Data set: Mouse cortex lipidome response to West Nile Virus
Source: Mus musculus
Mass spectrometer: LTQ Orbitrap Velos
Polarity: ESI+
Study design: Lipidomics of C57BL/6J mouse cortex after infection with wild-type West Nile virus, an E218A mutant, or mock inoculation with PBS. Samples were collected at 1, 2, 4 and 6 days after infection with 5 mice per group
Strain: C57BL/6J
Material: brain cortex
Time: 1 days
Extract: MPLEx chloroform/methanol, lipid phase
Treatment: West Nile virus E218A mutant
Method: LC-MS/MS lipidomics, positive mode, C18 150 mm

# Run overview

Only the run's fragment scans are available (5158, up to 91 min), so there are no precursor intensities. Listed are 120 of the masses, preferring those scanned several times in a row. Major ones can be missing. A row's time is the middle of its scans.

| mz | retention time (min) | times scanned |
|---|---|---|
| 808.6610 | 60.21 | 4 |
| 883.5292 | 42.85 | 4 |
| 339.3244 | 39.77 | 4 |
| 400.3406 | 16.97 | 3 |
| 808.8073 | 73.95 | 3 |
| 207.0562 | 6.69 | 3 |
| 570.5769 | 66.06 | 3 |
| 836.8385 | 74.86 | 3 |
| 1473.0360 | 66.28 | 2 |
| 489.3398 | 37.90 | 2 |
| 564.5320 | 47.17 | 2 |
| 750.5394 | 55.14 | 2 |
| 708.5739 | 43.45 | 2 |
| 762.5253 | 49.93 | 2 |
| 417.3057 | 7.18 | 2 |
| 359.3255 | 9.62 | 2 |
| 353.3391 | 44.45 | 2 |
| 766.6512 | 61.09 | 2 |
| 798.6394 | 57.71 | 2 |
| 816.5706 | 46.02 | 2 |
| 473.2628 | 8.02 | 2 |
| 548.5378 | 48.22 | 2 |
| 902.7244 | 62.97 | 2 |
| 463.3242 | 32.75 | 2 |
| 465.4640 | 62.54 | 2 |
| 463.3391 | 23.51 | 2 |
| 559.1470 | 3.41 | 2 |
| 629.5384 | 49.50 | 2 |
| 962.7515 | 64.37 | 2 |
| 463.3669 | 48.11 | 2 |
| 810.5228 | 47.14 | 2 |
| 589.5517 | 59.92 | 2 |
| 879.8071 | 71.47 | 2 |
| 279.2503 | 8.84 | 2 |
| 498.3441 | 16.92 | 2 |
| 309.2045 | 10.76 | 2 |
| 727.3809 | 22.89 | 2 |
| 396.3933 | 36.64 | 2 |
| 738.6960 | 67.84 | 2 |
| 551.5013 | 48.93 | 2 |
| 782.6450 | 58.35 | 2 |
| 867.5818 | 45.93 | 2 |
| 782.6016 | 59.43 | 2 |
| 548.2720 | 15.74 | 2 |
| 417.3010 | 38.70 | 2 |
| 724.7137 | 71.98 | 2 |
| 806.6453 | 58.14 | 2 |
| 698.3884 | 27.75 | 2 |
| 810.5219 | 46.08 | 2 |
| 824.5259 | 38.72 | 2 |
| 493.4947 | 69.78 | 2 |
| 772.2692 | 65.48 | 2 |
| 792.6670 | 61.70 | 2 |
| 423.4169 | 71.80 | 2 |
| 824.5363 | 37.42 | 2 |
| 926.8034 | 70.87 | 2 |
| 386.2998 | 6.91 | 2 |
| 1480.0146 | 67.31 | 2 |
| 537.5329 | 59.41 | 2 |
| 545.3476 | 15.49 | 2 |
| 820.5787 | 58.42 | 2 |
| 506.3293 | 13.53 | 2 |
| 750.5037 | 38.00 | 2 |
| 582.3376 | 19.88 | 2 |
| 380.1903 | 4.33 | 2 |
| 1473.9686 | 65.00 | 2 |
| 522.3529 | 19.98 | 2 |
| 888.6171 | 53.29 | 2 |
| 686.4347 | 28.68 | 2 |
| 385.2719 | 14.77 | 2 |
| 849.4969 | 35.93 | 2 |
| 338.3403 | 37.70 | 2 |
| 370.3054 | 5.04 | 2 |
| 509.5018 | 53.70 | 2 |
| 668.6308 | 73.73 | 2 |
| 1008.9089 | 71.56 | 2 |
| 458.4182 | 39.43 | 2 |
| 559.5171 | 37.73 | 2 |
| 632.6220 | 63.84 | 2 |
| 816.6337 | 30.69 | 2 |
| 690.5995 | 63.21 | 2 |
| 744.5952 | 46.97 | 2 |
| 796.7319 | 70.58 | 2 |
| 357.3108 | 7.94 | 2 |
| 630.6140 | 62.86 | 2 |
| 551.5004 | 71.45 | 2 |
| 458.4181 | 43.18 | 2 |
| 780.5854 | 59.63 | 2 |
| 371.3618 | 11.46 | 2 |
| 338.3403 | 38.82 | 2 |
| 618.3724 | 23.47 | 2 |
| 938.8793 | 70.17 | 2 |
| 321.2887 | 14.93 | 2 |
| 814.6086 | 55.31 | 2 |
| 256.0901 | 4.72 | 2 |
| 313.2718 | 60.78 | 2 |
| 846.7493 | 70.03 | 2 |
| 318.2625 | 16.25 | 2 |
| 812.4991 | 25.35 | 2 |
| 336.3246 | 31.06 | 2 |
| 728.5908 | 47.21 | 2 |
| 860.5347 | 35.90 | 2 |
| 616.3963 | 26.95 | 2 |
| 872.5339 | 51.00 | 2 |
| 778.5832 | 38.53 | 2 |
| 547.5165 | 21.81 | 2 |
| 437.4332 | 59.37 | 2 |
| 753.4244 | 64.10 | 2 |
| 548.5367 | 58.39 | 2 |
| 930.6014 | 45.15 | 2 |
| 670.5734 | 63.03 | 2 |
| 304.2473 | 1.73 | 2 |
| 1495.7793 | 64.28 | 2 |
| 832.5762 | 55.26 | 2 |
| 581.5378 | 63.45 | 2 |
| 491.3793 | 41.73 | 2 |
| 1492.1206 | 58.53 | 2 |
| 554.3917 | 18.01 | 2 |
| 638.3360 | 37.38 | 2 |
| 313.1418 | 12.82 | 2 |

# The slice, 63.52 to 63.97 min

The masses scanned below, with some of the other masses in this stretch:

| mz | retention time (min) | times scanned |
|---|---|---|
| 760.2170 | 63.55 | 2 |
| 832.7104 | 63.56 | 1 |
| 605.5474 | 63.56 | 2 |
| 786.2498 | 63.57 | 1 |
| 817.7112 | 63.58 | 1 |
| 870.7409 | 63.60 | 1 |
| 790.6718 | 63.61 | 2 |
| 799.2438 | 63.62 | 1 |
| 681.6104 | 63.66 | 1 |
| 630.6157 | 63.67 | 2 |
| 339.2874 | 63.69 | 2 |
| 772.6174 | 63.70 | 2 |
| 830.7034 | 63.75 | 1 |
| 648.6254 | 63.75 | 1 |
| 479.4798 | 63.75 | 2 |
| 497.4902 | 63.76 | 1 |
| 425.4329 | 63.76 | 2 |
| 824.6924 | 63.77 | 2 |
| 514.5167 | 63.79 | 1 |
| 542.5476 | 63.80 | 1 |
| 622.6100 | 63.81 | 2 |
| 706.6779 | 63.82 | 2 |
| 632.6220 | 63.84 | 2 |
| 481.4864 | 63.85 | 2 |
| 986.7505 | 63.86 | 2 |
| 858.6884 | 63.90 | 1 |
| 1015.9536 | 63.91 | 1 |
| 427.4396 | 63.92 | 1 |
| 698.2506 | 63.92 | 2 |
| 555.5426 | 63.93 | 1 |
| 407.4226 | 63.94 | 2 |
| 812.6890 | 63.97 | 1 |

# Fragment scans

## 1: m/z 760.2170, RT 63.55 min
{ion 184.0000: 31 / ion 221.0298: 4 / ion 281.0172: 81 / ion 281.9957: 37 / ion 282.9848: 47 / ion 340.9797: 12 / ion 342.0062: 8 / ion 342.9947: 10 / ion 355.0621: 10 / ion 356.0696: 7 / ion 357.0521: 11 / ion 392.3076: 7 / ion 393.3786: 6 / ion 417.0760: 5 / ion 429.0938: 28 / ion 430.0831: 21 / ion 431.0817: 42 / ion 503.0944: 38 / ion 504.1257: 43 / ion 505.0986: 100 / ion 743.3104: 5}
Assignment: Likely siloxane background ion. A better scan would help confirm this. Estimated probability 0.93.

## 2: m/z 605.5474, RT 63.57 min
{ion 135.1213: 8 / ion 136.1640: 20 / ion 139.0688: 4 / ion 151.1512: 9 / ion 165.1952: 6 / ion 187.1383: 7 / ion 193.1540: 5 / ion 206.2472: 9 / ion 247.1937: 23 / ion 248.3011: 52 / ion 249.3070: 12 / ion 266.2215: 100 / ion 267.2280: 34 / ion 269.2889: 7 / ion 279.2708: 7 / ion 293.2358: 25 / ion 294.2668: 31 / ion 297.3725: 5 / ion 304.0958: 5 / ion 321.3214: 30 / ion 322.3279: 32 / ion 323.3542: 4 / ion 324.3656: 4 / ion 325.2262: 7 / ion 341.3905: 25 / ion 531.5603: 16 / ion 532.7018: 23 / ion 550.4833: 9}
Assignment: Ion formula probably C39H73O4+. Much of the strong signal is not assigned to this ion.

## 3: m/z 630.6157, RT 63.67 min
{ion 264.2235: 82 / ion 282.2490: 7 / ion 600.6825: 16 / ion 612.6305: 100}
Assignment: Composition C42H80NO2+; not identified further. A better scan would help confirm this. Much of the strong signal is not assigned to this ion.

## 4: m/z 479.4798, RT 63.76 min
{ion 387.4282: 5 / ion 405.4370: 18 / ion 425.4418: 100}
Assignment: Ion formula probably C32H63O2+. A better scan would help confirm this.

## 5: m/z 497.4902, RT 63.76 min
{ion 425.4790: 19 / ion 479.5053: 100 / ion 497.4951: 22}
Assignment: Ion formula probably C32H65O3+. A better scan would help confirm this. Much of the strong signal is not assigned to this ion.

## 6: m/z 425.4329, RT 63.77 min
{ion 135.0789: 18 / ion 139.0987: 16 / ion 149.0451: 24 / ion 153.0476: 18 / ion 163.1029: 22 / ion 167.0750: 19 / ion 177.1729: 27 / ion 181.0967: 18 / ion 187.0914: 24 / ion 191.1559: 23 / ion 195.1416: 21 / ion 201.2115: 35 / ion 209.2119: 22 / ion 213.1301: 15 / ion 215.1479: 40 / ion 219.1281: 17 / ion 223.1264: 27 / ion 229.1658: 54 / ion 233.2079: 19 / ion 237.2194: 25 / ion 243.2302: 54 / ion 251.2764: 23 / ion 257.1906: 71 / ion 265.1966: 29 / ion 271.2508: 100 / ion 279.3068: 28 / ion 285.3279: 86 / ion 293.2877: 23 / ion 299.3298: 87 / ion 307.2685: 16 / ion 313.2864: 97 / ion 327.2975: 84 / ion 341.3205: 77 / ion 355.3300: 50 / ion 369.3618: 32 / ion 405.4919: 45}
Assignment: Ion formula probably C28H57O2+. Much of the strong signal is not assigned to this ion.

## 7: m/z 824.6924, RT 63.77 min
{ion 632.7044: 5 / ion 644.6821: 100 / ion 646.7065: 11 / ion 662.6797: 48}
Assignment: Lipid HexCer 43:2;O2 (C49H93NO8, [M+H]+); chains and positions are not fixed. A better scan would help confirm this. Estimated probability 0.92.
Fragment ions: m/z 632.7044 C44H90N+ | m/z 662.6797 C44H88NO2+

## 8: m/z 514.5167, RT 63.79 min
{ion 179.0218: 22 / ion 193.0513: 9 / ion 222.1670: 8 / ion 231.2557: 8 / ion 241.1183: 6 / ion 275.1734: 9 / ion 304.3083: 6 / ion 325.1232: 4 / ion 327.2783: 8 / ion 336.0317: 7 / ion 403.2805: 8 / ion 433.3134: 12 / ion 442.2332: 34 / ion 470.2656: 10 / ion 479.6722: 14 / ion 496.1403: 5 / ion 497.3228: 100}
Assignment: Ion formula probably C32H68NO3+. A better scan would help confirm this. Much of the strong signal is not assigned to this ion.

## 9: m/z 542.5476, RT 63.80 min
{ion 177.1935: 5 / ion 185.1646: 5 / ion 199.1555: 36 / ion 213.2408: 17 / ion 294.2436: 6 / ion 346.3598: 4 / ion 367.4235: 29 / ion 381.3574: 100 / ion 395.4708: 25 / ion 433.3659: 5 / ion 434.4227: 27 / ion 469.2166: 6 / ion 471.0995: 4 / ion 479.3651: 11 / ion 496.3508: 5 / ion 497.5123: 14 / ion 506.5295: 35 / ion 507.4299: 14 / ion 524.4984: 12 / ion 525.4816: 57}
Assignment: Ion formula probably C34H72NO3+. A better scan would help confirm this. Much of the strong signal is not assigned to this ion.

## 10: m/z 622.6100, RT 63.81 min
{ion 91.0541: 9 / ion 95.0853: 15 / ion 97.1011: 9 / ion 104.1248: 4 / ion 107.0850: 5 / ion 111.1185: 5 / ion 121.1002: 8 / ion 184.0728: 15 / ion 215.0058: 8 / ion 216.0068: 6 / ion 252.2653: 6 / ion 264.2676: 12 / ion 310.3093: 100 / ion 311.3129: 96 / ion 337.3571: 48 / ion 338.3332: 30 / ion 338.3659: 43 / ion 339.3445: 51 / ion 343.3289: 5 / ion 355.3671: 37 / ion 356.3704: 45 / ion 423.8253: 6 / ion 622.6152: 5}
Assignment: Likely the lipid Cer 40:1;O2 (C40H79NO3, [M+H]+). Much of the strong signal is not assigned to this ion.

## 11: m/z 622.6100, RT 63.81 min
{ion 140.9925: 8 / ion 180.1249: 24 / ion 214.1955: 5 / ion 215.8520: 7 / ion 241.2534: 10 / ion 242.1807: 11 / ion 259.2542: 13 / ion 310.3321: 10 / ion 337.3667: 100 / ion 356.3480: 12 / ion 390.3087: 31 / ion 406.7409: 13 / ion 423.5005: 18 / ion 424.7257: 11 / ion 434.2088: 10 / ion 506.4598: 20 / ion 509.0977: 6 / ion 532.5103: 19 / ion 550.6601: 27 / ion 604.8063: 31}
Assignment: Ion formula probably C40H80NO3+. A better scan would help confirm this. Much of the strong signal is not assigned to this ion.

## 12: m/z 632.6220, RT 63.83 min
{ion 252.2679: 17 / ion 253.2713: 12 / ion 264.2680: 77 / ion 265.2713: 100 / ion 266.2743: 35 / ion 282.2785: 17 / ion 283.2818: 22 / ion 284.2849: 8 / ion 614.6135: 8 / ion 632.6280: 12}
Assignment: Composition C42H80NO2+; not identified further. The selected precursor is its M+2 isotope peak.

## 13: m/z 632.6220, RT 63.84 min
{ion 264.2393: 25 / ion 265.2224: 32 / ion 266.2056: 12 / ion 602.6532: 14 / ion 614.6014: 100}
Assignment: Tentatively the lipid Cer 42:2;O2 (C42H81NO3, [M+H-H2O]+). The selected precursor is its M+2 isotope peak. Estimated probability 0.58.

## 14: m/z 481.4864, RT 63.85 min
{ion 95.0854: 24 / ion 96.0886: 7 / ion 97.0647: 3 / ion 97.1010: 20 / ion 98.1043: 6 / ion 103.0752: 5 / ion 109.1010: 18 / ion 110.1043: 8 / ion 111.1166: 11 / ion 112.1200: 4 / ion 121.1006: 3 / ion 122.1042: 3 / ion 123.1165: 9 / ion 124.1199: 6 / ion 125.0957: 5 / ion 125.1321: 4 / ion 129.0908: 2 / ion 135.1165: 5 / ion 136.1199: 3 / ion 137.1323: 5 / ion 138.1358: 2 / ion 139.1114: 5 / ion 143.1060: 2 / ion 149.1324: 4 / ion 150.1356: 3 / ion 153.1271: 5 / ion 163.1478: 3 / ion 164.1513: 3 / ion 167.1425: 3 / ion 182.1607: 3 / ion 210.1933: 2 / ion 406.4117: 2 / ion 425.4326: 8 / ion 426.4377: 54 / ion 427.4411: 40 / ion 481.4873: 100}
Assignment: By mass alone: 163.1478 C12H19+, 153.1271 C10H17O+, 149.1324 C11H17+, 139.1114 C9H15O+, 137.1323 C10H17+, 135.1165 C10H15+, 125.1321 C9H17+, 123.1165 C9H15+, 121.1006 C9H13+, 111.1166 C8H15+, 109.1010 C8H13+, 103.0752 C5H11O2+, 97.1010 C7H13+, 97.0647 C6H9O+, 95.0854 C7H11+. Formula: undetermined. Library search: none.

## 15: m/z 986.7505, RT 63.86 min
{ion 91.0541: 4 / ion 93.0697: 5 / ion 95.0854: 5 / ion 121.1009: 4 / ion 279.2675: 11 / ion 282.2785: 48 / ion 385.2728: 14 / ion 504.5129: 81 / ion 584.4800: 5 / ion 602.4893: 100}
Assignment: Ion formula probably C59H105NO8P+. Estimated probability 0.59.
Fragment ions: m/z 91.0541 C7H7+ | m/z 93.0697 C7H9+ | m/z 95.0854 C7H11+ | m/z 121.1009 C9H13+ | m/z 279.2675 C19H35O+ | m/z 282.2785 C18H36NO+ | m/z 385.2728 C25H37O3+ | m/z 504.5129 C34H66NO+ | m/z 584.4800 C34H67NO4P+
Structure candidates for C59H104NO8P [M+H]+, most likely first: CCC=CCC=CCC=CCC=CCC=CCC=CCCC(=O)OC(COC=CCCCCCCCCCCCCCC)COP(=O)(O)OCCNC(=O)CCCCCCCCCCCCCCC, p=0.41 | none of these, p=0.59

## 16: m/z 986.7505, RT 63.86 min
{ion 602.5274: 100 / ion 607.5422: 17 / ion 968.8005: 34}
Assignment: Ion formula probably C59H105NO8P+. A better scan would help confirm this. Estimated probability 0.70.

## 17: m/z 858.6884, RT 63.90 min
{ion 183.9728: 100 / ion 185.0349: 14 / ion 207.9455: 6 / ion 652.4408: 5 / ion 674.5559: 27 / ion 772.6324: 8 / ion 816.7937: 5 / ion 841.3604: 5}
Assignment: Ion formula probably C49H97NO8P+. A better scan would help confirm this. Much of the strong signal is not assigned to this ion.

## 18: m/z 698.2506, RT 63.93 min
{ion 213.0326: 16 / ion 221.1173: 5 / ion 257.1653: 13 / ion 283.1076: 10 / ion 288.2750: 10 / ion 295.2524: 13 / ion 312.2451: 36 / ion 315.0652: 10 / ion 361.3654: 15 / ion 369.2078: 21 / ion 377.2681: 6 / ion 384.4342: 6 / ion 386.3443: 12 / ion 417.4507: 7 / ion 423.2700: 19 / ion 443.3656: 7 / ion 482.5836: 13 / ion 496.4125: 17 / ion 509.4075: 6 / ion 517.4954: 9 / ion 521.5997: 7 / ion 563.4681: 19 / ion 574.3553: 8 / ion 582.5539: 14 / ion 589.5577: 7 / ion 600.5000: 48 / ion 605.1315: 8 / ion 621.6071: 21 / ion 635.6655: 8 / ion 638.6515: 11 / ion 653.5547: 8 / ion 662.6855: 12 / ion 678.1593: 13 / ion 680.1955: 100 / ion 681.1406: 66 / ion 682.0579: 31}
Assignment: Likely siloxane background ion. A better scan would help confirm this. Estimated probability 0.93.

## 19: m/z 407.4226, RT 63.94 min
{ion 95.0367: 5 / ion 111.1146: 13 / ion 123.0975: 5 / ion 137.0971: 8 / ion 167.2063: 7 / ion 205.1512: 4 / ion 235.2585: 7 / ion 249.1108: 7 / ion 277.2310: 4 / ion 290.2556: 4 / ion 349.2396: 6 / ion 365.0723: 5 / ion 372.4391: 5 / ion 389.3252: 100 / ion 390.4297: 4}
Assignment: Composition C28H55O+; not identified further. A better scan would help confirm this. Much of the strong signal is not assigned to this ion.

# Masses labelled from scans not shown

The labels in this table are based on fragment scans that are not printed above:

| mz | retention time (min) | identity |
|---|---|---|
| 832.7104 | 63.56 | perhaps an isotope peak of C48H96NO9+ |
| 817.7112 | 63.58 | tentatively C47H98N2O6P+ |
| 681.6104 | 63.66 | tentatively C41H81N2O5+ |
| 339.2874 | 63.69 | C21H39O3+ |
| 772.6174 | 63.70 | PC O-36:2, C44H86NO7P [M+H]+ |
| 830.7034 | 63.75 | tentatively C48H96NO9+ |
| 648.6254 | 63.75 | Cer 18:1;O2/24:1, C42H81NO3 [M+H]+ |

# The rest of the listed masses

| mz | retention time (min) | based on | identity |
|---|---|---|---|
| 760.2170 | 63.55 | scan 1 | probably a siloxane background ion |
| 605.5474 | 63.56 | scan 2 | tentatively C39H73O4+ (the spectrum may be mixed) |
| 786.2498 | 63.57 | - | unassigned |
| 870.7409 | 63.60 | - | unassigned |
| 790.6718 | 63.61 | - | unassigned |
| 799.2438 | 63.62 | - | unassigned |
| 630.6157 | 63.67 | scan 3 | probably C42H80NO2+ (the spectrum may be mixed) |
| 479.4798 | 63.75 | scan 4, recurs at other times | tentatively C32H63O2+ (perhaps background, or a peak's tail) |
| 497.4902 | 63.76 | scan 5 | tentatively C32H65O3+ (the spectrum may be mixed) |
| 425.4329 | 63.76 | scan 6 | tentatively C28H57O2+ (the spectrum may be mixed) |
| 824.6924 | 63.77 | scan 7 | likely HexCer 43:2;O2, C49H93NO8 [M+H]+ |
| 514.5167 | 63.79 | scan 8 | tentatively C32H68NO3+ (the spectrum may be mixed) |
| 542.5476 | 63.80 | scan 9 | tentatively C34H72NO3+ (the spectrum may be mixed) |
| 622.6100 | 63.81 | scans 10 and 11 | likely Cer 40:1;O2, C40H79NO3 [M+H]+ (the spectrum may be mixed) |
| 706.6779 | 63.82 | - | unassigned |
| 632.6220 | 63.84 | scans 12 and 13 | perhaps an isotope peak of C42H80NO2+ |
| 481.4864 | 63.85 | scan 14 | unassigned |
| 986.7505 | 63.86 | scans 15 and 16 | tentatively C59H105NO8P+ |
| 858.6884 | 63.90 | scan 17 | tentatively C49H97NO8P+ (the spectrum may be mixed) |
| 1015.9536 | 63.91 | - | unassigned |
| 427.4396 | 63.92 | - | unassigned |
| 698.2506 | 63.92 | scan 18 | probably a siloxane background ion |
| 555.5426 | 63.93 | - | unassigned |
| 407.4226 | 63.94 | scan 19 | probably C28H55O+ (the spectrum may be mixed) |
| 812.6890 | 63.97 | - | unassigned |